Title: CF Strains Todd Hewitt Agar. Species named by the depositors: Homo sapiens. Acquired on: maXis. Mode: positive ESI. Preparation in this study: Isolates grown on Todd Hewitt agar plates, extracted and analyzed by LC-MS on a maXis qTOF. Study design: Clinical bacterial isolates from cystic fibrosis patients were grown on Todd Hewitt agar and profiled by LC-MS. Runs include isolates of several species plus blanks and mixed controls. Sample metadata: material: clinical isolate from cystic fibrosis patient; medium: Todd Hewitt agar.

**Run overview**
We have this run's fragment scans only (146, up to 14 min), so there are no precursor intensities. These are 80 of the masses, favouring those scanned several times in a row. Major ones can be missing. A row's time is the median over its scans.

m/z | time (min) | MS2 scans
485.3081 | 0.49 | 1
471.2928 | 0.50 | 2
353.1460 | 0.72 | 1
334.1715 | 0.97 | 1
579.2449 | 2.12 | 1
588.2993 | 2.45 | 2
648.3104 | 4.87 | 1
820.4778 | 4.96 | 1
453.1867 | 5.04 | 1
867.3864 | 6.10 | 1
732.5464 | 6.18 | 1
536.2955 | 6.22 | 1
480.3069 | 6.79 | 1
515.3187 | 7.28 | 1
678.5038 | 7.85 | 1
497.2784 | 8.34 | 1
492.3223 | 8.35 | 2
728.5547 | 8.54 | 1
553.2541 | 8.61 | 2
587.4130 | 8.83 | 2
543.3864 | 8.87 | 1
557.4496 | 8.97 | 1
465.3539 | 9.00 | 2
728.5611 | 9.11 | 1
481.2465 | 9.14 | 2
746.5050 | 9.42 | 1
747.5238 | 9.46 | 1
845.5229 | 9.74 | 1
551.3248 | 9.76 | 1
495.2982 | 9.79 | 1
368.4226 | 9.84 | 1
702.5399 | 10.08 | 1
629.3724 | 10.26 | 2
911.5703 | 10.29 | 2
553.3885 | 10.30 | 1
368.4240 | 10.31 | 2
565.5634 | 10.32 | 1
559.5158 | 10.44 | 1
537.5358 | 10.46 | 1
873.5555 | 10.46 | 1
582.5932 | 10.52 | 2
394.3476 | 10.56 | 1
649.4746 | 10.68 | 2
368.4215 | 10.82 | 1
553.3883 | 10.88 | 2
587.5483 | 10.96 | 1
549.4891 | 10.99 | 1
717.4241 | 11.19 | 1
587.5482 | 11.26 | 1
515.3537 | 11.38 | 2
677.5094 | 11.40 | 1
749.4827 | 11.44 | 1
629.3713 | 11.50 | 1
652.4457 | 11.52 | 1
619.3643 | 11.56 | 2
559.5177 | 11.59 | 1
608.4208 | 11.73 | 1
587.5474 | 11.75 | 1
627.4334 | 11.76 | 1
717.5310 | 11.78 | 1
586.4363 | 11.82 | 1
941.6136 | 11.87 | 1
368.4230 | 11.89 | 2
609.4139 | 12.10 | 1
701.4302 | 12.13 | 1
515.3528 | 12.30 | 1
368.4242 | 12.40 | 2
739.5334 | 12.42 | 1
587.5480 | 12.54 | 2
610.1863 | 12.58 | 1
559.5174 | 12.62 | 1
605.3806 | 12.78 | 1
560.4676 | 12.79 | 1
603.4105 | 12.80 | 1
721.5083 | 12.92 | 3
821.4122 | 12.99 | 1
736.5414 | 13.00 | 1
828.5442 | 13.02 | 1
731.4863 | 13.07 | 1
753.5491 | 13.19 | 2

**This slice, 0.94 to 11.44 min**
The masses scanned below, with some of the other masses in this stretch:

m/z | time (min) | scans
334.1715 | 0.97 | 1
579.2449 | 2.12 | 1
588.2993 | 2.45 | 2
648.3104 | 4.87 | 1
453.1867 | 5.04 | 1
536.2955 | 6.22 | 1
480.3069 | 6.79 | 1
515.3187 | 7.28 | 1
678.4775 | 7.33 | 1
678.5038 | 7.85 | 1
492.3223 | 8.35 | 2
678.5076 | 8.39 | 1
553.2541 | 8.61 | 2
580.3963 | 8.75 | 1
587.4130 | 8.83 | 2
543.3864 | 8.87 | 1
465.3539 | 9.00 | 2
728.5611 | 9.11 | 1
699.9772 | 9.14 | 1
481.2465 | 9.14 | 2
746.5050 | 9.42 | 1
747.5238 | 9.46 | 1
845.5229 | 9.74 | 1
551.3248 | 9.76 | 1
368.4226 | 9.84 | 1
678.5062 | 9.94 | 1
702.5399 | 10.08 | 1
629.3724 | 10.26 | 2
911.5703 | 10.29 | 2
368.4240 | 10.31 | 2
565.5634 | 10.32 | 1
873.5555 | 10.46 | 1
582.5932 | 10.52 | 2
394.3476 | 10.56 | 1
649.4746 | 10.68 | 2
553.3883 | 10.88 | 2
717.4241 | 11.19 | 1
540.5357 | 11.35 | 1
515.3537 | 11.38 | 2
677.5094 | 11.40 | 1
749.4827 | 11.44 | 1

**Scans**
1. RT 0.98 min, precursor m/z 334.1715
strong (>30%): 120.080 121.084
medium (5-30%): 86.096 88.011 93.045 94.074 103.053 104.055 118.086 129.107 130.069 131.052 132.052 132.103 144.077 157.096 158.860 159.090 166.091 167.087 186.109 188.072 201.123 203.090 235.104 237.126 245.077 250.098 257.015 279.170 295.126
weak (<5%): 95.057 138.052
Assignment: By mass alone: 132.103 C6H14NO2+, 120.080 C8H10N+, 118.086 C5H12NO2+, 86.096 C5H12N+. Commonly read as 120.080 (phenylalanine immonium), though other structures fit.

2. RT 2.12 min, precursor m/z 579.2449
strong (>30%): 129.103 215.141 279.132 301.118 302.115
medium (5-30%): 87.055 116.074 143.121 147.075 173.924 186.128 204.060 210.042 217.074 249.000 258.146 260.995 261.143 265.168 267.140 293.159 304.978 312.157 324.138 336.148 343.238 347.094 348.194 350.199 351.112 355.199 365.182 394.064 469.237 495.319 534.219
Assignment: Formula C33H33F3N2O4 ([M+H]+), rings plus double bonds: 17. No structure assigned.
Assigned peaks:
- 534.219 C32H31F3NO3+ loss of CH3NO
- 394.064 C22H11F3NO3+
- 258.146 C14H19F3N+
- 217.074 C15H9N2+
- 215.141 C15H19O+
- 204.060 C12H8F2N+
- 147.075 C5H11N2O3+
- 143.121 C9H16F+
- 129.103 C6H13N2O+
- 87.055 C3H7N2O+

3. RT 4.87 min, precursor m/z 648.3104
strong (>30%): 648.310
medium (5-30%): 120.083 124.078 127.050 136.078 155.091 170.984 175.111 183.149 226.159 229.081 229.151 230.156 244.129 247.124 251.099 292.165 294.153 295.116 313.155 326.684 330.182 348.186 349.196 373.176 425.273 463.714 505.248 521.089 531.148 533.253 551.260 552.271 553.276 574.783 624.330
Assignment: Ion formula probably C31H43N7NaO7+. Another ion of the same compound would help confirm this.
Assigned peaks:
- 648.310 C31H43N7NaO7+ precursor
- 230.156 C7H21N5NaO2+
- 229.151 C9H22N2NaO3+
- 226.159 C16H20N+
- 183.149 C10H19N2O+
- 175.111 C12H15O+
- 127.050 C5H7N2O2+

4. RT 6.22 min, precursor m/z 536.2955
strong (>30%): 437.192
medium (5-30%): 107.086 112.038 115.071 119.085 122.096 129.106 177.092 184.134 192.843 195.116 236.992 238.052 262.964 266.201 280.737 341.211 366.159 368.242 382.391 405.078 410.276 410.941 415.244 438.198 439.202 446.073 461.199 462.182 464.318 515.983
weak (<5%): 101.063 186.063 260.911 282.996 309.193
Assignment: By mass alone: 122.096 C8H12N+, 107.086 C8H11+.

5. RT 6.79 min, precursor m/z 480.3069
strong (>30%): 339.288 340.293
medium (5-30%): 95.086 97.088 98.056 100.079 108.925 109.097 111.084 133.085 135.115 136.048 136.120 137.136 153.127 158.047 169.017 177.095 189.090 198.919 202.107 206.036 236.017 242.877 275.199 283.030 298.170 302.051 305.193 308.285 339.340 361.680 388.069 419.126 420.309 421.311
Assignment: Fragments are those of a lysophosphatidylethanolamine. Mass fits LPE 18:1, C23H46NO7P, as [M+H]+.
Assigned peaks:
- 339.288 C21H39O3+
- 202.107 C9H16NO4+
- 189.090 C12H13O2+
- 153.127 C10H17O+
- 135.115 C10H15+
- 133.085 C6H13O3+
- 95.086 C7H11+

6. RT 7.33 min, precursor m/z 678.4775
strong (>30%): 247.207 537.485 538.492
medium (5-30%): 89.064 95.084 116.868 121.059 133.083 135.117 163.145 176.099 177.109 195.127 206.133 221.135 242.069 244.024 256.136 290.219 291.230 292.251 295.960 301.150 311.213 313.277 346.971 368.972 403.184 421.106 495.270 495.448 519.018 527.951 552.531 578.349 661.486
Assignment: Ion formula probably C35H68NO11+.

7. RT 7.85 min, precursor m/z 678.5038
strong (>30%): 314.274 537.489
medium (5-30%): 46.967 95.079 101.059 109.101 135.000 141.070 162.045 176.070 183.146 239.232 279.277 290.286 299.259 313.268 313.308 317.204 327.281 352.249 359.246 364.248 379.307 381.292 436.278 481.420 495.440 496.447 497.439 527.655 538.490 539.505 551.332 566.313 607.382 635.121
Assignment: PE 31:0, C36H72NO8P, [M+H]+; phosphatidylethanolamine by its class-specific fragments.
Assigned peaks:
- 539.505 C34H67O4+
- 537.489 C34H65O4+
- 496.447 C34H58NO+
- 495.440 C31H59O4+
- 481.420 C30H57O4+
- 436.278 C21H43NO6P+
- 364.248 C21H34NO4+
- 352.249 C20H34NO4+
- 313.308 C20H41O2+
- 299.259 C18H35O3+
- 176.070 C10H10NO2+
- 141.070 C11H9+
- 109.101 C8H13+
- 101.059 C5H9O2+

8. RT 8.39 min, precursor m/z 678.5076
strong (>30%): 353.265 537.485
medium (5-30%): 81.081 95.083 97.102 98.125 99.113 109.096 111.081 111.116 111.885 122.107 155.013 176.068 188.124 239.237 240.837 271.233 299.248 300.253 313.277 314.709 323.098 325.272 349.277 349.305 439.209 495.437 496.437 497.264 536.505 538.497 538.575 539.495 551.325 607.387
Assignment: PE 31:0, C36H72NO8P, [M+H]+; phosphatidylethanolamine by its class-specific fragments.
Assigned peaks:
- 537.485 C34H65O4+
- 536.505 C34H66NO3+
- 496.437 C30H58NO4+
- 495.437 C31H59O4+
- 353.265 C21H37O4+
- 325.272 C20H37O3+
- 300.253 C17H34NO3+
- 239.237 C16H31O+
- 111.116 C8H15+
- 111.081 C7H11O+
- 97.102 C7H13+

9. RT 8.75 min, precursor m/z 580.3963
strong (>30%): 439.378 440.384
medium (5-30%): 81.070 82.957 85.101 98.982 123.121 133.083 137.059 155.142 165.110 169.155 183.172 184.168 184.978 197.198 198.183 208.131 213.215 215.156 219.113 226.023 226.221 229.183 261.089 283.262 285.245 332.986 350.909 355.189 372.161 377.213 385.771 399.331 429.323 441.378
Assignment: Fragments are those of a phosphatidylethanolamine. Mass fits PE 24:0, C29H58NO8P, as [M+H]+.
Assigned peaks:
- 439.378 C27H51O4+
- 355.189 C15H32O7P+
- 283.262 C18H35O2+
- 219.113 C10H20O3P+
- 208.131 C12H18NO2+
- 198.183 C12H24NO+
- 184.168 C11H22NO+
- 155.142 C10H19O+
- 137.059 C8H9O2+
- 85.101 C6H13+
- 81.070 C6H9+

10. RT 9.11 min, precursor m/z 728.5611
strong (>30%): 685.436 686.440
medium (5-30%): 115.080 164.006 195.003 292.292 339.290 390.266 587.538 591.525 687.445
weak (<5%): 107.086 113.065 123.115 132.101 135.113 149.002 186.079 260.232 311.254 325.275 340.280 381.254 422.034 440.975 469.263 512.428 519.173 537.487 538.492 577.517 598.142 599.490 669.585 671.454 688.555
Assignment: Ion formula probably C41H79NO7P+. Much of the strong signal is not assigned to this ion.

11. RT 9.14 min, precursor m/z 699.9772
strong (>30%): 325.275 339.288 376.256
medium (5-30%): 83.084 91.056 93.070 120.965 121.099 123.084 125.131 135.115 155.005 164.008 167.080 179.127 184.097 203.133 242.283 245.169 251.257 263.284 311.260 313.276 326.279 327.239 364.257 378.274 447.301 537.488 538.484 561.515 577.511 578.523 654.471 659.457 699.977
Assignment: By mass alone: 125.131 C9H17+, 93.070 C7H9+.

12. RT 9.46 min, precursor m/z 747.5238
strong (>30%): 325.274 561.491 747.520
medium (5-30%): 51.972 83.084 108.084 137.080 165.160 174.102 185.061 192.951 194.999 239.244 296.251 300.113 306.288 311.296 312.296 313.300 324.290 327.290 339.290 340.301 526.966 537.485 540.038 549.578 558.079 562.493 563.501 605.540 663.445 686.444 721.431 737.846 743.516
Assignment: No annotation.

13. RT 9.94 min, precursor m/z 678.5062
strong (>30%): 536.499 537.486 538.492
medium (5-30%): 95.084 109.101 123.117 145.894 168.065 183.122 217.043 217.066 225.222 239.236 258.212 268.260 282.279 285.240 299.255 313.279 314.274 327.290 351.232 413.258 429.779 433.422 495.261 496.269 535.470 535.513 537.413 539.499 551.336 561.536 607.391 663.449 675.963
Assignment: PE 31:0, C36H72NO8P, [M+H]+; phosphatidylethanolamine by its class-specific fragments.
Assigned peaks:
- 539.499 C34H67O4+
- 537.486 C34H65O4+
- 536.499 C34H66NO3+
- 535.470 C34H63O4+
- 351.232 C24H31O2+
- 327.290 C20H39O3+
- 299.255 C18H35O3+
- 285.240 C17H33O3+
- 282.279 C18H36NO+
- 239.236 C16H31O+
- 225.222 C15H29O+
- 168.065 C8H10NO3+
- 123.117 C9H15+
- 109.101 C8H13+
- 95.084 C7H11+

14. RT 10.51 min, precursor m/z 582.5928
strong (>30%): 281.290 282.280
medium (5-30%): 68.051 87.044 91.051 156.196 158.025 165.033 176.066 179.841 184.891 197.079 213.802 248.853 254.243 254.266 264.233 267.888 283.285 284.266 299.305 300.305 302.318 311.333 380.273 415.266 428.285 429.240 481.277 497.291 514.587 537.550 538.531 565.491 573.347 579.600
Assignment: Ion formula C36H76N3O2+; adduct and structure open. Another ion of the same compound would help confirm this.
Assigned peaks:
- 538.531 C33H68N3O2+ loss of C3H8
- 299.305 C18H39N2O+
- 282.280 C18H36NO+
- 264.233 C17H30NO+
- 91.051 C2H7N2O2+
- 87.044 C4H7O2+

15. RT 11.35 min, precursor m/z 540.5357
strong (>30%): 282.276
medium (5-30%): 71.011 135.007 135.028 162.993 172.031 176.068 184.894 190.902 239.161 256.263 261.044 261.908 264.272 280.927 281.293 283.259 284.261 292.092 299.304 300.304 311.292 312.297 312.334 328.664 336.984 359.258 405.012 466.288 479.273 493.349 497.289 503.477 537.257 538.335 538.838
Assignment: Ion formula probably C34H70NO3+. Much of the strong signal is not assigned to this ion.

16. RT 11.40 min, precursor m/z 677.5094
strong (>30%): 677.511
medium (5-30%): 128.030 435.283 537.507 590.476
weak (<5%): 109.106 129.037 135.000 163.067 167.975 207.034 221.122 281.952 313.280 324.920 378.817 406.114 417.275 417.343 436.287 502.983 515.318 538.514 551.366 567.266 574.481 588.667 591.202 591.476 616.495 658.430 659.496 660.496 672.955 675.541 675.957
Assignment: Ion formula probably C37H70N2NaO7+.

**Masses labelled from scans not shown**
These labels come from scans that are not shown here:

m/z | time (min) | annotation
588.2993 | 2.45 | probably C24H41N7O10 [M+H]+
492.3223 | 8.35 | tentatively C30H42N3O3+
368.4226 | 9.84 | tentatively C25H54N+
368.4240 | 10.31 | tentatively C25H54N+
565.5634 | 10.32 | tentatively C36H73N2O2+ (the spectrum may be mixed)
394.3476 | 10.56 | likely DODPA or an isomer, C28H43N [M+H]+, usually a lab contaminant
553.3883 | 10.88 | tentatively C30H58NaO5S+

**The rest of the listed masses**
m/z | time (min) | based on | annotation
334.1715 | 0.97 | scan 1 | unlabelled
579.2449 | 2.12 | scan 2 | probably C33H33F3N2O4 [M+H]+
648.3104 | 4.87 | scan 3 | tentatively C31H43N7NaO7+
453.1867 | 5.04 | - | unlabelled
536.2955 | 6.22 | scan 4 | unlabelled
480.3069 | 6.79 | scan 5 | LPE 18:1, C23H46NO7P [M+H]+
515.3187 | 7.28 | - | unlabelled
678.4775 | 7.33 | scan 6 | tentatively C35H68NO11+
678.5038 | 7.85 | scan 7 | PE 31:0, C36H72NO8P [M+H]+
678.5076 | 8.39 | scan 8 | PE 31:0, C36H72NO8P [M+H]+
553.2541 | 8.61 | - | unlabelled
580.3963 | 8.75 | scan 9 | PE 24:0, C29H58NO8P [M+H]+
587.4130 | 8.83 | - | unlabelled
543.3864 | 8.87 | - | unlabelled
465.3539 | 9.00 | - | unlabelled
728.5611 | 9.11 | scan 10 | tentatively C41H79NO7P+ (the spectrum may be mixed)
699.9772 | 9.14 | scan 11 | unlabelled
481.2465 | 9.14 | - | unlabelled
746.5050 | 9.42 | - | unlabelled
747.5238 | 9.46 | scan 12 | unlabelled
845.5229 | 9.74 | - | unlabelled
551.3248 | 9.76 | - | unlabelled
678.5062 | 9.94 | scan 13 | PE 31:0, C36H72NO8P [M+H]+
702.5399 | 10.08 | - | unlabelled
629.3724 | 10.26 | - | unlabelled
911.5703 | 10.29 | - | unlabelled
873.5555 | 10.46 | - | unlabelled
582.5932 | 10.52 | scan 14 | probably C36H76N3O2+
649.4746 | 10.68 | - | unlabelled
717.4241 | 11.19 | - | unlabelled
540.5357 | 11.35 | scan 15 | tentatively C34H70NO3+ (the spectrum may be mixed)
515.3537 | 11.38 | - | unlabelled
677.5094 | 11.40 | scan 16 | tentatively C37H70N2NaO7+
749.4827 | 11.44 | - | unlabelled